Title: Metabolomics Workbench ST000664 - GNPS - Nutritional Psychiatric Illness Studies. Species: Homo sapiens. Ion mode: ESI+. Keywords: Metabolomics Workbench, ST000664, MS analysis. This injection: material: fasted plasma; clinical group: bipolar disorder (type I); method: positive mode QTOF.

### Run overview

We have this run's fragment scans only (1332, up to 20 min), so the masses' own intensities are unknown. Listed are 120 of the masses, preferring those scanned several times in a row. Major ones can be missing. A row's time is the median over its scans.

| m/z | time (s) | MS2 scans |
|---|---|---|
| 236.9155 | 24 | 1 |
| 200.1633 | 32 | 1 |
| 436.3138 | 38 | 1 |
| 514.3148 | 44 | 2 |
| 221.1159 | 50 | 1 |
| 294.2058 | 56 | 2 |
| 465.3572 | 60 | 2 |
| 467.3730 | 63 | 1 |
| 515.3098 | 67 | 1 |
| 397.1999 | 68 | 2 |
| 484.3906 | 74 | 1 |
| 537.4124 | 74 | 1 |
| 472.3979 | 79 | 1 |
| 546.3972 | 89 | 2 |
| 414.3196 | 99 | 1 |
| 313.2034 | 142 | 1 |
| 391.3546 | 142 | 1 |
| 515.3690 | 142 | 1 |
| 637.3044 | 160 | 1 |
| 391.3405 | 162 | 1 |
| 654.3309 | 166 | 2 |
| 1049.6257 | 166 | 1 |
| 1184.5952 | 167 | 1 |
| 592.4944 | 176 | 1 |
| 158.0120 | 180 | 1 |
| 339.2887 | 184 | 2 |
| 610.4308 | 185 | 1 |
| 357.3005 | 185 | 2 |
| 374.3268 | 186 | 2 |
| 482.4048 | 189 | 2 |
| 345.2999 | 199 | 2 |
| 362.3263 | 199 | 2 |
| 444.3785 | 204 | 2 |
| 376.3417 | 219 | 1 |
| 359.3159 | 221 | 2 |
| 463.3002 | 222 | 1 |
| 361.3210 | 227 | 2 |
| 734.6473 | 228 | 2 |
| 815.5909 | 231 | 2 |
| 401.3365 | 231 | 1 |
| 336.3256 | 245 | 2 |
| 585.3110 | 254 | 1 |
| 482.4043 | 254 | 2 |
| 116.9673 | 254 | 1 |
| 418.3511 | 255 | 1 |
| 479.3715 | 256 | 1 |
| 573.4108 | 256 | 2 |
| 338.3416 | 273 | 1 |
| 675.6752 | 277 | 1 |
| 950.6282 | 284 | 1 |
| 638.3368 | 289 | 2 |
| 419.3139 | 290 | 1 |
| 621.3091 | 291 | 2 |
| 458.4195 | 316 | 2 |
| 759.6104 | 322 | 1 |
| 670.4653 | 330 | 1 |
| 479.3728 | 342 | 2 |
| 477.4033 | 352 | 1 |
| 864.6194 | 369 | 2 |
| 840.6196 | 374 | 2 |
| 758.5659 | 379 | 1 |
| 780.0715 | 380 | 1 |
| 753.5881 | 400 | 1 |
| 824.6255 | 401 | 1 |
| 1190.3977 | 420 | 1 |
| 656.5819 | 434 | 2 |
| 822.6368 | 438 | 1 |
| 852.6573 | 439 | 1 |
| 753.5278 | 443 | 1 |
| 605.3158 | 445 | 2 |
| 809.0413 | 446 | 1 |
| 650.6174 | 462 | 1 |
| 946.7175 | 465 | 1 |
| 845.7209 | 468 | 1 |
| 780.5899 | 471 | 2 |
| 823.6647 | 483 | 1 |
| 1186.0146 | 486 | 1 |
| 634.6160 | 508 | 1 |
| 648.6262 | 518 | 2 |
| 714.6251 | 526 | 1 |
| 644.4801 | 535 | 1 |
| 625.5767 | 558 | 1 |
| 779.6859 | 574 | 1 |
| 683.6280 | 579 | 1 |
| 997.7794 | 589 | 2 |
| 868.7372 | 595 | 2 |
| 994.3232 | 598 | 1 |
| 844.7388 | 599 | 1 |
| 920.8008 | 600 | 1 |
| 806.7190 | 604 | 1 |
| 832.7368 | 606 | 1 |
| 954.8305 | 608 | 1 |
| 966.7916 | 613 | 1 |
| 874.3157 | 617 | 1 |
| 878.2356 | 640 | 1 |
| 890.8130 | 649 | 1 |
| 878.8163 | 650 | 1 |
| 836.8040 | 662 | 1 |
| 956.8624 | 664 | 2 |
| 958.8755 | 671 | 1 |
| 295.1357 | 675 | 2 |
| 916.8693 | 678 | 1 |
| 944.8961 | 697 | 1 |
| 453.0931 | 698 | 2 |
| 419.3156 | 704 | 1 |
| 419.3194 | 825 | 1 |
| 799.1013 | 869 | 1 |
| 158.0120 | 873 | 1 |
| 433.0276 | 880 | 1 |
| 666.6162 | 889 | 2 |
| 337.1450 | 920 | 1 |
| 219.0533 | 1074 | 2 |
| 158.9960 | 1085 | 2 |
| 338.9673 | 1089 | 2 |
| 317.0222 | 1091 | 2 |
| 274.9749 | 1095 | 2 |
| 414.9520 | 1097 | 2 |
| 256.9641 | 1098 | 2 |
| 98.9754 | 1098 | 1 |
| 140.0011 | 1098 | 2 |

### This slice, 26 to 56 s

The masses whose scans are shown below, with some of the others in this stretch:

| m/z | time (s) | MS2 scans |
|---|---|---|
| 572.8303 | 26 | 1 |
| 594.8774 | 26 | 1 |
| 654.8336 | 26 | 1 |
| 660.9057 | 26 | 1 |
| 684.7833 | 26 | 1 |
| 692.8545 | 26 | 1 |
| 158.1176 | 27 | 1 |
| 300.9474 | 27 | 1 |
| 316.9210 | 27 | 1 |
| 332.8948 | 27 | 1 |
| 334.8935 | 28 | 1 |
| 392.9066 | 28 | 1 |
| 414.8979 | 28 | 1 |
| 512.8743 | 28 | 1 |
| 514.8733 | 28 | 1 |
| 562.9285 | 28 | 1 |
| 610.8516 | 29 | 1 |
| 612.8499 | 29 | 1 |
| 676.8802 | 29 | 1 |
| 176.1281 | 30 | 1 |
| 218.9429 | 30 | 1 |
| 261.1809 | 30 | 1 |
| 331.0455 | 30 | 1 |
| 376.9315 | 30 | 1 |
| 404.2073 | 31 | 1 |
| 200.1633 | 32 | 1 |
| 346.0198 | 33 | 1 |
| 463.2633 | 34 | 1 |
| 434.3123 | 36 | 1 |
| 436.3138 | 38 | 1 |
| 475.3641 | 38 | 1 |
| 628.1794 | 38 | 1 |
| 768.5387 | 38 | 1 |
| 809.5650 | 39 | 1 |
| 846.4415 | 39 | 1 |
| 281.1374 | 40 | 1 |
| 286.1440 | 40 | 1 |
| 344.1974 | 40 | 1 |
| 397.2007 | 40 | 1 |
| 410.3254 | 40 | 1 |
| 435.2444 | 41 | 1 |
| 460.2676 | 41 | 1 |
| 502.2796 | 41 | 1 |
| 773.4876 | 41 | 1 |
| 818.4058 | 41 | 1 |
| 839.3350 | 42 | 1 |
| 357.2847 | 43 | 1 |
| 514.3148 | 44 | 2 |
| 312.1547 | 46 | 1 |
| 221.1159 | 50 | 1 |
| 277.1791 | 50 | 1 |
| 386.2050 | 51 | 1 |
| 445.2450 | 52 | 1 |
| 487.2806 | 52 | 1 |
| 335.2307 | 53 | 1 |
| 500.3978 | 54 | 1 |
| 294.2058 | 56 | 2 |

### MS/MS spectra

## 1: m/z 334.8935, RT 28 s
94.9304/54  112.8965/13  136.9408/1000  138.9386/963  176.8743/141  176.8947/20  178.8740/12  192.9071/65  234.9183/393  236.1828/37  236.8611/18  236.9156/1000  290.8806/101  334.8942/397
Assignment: Reads as inorganic or metal-containing ion. (p = 0.80)

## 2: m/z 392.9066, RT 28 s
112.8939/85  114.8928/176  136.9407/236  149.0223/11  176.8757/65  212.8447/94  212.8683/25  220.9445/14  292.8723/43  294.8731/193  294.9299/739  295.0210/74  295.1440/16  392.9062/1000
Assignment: Reads as inorganic or metal-containing ion. (p = 0.80)

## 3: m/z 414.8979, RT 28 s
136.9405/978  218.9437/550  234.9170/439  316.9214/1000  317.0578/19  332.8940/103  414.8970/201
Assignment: Reads as inorganic or metal-containing ion. (p = 0.80)

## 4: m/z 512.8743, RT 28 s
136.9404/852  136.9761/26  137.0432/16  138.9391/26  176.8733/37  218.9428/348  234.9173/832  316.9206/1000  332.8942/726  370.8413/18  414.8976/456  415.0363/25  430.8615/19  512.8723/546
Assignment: Reads as inorganic or metal-containing ion. (p = 0.80)

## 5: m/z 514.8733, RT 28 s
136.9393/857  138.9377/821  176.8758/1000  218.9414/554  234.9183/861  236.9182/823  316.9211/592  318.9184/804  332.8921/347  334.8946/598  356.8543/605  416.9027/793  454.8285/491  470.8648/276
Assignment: Reads as inorganic or metal-containing ion. (p = 0.80)

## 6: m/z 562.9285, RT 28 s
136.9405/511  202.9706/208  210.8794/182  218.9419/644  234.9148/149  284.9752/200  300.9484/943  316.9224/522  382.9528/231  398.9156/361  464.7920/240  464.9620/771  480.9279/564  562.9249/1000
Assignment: Reads as inorganic or metal-containing ion. (p = 0.80)

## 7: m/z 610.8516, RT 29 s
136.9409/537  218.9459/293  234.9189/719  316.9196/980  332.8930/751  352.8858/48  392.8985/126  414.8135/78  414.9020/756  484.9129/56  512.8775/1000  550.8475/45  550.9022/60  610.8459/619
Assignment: Reads as inorganic or metal-containing ion. (p = 0.80)

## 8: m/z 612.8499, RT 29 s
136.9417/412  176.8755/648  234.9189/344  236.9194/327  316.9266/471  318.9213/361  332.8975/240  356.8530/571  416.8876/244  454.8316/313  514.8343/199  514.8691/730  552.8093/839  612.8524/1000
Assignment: Reads as inorganic or metal-containing ion. (p = 0.80)

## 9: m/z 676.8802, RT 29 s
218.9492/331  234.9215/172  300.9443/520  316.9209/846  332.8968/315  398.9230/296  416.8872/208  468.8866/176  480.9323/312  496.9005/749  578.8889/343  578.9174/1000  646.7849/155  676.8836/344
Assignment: Reads as inorganic or metal-containing ion. This scan alone may not settle the call. (p = 0.77)

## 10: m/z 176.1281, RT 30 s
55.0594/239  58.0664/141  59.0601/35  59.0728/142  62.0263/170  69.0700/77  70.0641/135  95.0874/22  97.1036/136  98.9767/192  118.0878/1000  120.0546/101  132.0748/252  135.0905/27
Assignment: C8H18NO3+; most likely C8H17NO3 as [M+H]+. No structure assigned. (p = 0.76).
Peaks: 58.0664: C3H8N+ loss of C5H10O3 | 69.0700: C5H9+ loss of C3H9NO3 | 70.0641: C4H8N+ loss of C4H10O3 | 118.0878: C5H12NO2+ loss of C3H6O

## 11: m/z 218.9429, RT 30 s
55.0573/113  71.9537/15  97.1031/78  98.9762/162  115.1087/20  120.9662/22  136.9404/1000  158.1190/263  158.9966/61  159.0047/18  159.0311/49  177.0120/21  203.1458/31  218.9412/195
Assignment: Reads as inorganic or metal-containing ion. (p = 0.80)

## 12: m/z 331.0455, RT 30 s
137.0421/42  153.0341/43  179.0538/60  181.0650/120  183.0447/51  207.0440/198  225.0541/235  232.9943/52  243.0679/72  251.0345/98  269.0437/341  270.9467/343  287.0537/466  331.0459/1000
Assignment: Best ion formula, uncertain: C16H11O8+. This scan alone may not settle the call. (p = 0.60).
Peaks: 181.0650: C13H9O+ loss of C3H2O7 | 183.0447: C12H7O2+ loss of C4H4O6 | 225.0541: C14H9O3+ loss of C2H2O5 | 269.0437: C15H9O5+ loss of CH2O3 | 287.0537: C15H11O6+ loss of CO2 | 331.0459: C16H11O8+ (precursor)

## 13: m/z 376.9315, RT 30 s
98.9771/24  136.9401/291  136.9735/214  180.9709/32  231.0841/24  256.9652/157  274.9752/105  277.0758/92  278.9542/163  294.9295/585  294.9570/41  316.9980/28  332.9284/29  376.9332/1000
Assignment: Reads as inorganic or metal-containing ion. (p = 0.80)

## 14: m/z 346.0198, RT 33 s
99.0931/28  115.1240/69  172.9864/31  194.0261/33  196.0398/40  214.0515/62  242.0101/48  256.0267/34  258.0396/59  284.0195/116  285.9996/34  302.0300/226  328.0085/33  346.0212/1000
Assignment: Reads as metal adduct ion. (p = 0.65)

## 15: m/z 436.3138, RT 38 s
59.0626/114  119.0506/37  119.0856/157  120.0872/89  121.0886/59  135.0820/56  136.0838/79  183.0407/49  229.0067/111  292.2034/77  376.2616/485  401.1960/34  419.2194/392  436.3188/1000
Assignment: Fragments with one fitting formula: 135.0820 C9H11O+, 119.0856 C9H11+. Formula: undetermined. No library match.

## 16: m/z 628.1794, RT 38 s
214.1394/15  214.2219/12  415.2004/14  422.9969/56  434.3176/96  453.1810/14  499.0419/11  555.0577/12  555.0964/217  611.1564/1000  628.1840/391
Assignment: Precursor loses NH3 to 611.1564. Ranked ion formulas (unconfirmed): C26H34N3O13S+ 0.10. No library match.

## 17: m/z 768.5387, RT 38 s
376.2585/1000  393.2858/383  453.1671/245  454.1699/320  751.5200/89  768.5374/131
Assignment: Best ion formula, uncertain: C42H70N7O6+. Another ion of the same compound would help confirm this. (p = 0.59)

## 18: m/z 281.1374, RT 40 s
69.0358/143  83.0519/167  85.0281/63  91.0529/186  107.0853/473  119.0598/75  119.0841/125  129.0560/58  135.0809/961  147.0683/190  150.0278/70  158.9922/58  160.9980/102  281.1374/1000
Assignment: Ion formula C15H21O5+; adduct and structure open. This scan alone may not settle the call. (p = 0.91).
Peaks: 85.0281: C4H5O2+ loss of C11H16O3 | 107.0853: C8H11+ loss of C7H10O5 | 129.0560: C6H9O3+ loss of C9H12O2 | 135.0809: C9H11O+ loss of C6H10O4 | 281.1374: C15H21O5+ (precursor)

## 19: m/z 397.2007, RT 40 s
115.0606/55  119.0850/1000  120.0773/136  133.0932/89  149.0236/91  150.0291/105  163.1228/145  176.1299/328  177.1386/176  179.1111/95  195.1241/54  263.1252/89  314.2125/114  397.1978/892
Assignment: Ion formula C24H29O5+; adduct and structure open. This scan alone may not settle the call. (p = 0.96).
Peaks: 119.0850: C9H11+ | 149.0236: C8H5O3+ | 195.1241: C8H19O5+ | 397.1978: C24H29O5+ (precursor)

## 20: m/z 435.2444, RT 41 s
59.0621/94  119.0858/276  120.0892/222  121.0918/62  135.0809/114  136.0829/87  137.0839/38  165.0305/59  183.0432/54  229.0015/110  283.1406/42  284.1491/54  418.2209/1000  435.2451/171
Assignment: Precursor loses NH3 to 418.2209. Fragments with one fitting formula: 119.0858 C9H11+. Ranked ion formulas (unconfirmed): C21H36N2NaO6+ 0.25. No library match.

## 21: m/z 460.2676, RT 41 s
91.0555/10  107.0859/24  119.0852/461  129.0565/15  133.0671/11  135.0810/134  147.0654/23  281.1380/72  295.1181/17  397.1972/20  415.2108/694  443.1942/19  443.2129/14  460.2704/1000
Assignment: Best ion formula, uncertain: C26H38NO6+. (p = 0.59).
Peaks: 119.0852: C9H11+ | 135.0810: C9H11O+ | 281.1380: C15H21O5+ loss of C11H17NO | 415.2108: C24H31O6+ loss of C2H7N | 460.2704: C26H38NO6+ (precursor)

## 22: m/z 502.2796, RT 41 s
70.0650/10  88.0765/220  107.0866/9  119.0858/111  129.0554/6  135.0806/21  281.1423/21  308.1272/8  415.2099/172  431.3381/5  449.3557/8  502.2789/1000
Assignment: Fragments with one fitting formula: 119.0858 C9H11+, 88.0765 C4H10NO+. Ranked ion formulas (unconfirmed): C28H40NO7+ 0.48. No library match.

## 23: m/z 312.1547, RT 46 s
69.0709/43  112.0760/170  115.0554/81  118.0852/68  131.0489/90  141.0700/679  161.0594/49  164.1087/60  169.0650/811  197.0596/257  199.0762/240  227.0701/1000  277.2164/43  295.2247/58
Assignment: Fragments with one fitting formula: 141.0700 C11H9+, 118.0852 C5H12NO2+, 115.0554 C9H7+. Ranked ion formulas (unconfirmed): C14H22N3O5+ 0.38. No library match.

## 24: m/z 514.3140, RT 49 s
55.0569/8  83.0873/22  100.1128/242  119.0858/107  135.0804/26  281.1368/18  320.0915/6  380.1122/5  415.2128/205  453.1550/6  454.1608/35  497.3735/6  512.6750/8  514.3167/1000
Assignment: Fragments with one fitting formula: 119.0858 C9H11+, 100.1128 C6H14N+. Ranked ion formulas (unconfirmed): C30H44NO6+ 0.42. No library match.

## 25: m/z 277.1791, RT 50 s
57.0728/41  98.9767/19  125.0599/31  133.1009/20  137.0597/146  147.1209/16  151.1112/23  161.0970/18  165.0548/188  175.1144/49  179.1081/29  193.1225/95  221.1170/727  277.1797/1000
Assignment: C17H25O3+; most likely C17H24O3 as [M+H]+. No structure assigned. (p = 0.86).
Peaks: 125.0599: C7H9O2+ loss of C10H16O | 137.0597: C8H9O2+ loss of C9H16O | 165.0548: C9H9O3+ loss of C8H16 | 193.1225: C12H17O2+ loss of C5H8O | 221.1170: C13H17O3+ loss of C4H8 | 277.1797: C17H25O3+ (precursor)

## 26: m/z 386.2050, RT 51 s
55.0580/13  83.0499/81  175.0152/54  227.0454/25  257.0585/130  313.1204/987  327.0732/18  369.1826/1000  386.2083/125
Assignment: Best ion formula, uncertain: C19H33NO5P+. (p = 0.57).
Peaks: 83.0499: C5H7O+ | 175.0152: C6H8O4P+ | 257.0585: C11H14O5P+ loss of C8H19N | 313.1204: C15H22O5P+ loss of C4H11N | 369.1826: C19H30O5P+ loss of NH3 | 386.2083: C19H33NO5P+ (precursor)

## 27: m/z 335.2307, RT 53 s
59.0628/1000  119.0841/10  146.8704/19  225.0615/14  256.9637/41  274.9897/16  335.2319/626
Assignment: Best ion formula, uncertain: C19H31N2O3+. Another ion of the same compound would help confirm this. Some main peaks are unassigned, so the spectrum may be mixed.

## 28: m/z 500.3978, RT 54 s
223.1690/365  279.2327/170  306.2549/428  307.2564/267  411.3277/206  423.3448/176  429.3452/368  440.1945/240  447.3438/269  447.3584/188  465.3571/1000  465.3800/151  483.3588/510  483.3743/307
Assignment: Precursor loses NH3 to 483.3743. Formula: undetermined. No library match.

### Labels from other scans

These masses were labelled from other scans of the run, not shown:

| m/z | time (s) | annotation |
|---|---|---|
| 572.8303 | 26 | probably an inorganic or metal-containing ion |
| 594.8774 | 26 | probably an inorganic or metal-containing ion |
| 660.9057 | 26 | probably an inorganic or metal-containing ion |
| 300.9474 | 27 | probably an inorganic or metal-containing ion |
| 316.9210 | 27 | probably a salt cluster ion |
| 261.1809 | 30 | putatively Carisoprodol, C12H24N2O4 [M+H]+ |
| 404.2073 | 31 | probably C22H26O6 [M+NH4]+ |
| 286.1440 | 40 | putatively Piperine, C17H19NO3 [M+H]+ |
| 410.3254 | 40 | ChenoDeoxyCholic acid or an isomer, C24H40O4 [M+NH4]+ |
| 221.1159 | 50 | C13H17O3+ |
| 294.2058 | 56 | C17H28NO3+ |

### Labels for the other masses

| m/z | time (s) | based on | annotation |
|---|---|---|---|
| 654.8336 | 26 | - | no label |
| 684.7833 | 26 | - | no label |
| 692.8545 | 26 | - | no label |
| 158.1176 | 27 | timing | probably [M+H-H2O]+ of the molecule that gives 176.1281 (C8H17NO3) |
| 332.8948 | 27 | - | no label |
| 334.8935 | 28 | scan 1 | probably an inorganic or metal-containing ion |
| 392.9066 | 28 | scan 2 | probably an inorganic or metal-containing ion |
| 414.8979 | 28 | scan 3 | probably an inorganic or metal-containing ion |
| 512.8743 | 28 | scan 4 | probably an inorganic or metal-containing ion |
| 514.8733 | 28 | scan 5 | probably an inorganic or metal-containing ion |
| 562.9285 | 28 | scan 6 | probably an inorganic or metal-containing ion |
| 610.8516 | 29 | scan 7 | probably an inorganic or metal-containing ion |
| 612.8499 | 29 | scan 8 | probably an inorganic or metal-containing ion |
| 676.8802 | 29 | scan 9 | probably an inorganic or metal-containing ion |
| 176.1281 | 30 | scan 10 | probably C8H17NO3 [M+H]+ |
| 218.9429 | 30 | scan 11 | probably an inorganic or metal-containing ion |
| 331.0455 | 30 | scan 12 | tentatively C16H11O8+ |
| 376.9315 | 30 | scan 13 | probably an inorganic or metal-containing ion |
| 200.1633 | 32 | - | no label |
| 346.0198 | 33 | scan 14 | probably a metal adduct ion |
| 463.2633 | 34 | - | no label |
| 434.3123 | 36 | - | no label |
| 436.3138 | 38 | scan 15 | no label |
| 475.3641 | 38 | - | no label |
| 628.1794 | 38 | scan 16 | no label |
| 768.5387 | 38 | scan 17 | tentatively C42H70N7O6+ |
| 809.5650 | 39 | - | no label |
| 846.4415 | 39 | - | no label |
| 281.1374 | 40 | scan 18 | probably C15H21O5+ |
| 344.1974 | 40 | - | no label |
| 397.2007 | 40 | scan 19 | probably C24H29O5+ |
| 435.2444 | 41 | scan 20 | no label |
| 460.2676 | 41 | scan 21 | tentatively C26H38NO6+ |
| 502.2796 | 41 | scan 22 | no label |
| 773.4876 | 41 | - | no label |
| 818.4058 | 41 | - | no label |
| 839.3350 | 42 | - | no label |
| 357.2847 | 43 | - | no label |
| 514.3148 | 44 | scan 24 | no label |
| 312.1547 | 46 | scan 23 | no label |
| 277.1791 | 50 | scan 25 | probably C17H24O3 [M+H]+ |
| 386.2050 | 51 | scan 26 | tentatively C19H33NO5P+ |
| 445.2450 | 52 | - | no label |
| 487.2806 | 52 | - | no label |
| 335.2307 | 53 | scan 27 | tentatively C19H31N2O3+ (the spectrum may be mixed) |
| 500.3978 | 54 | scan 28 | no label |

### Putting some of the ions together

- At 30 s, 2 masses probably come from one molecule, C8H17NO3: 176.1281 [M+H]+ and 158.1176 [M+H-H2O]+.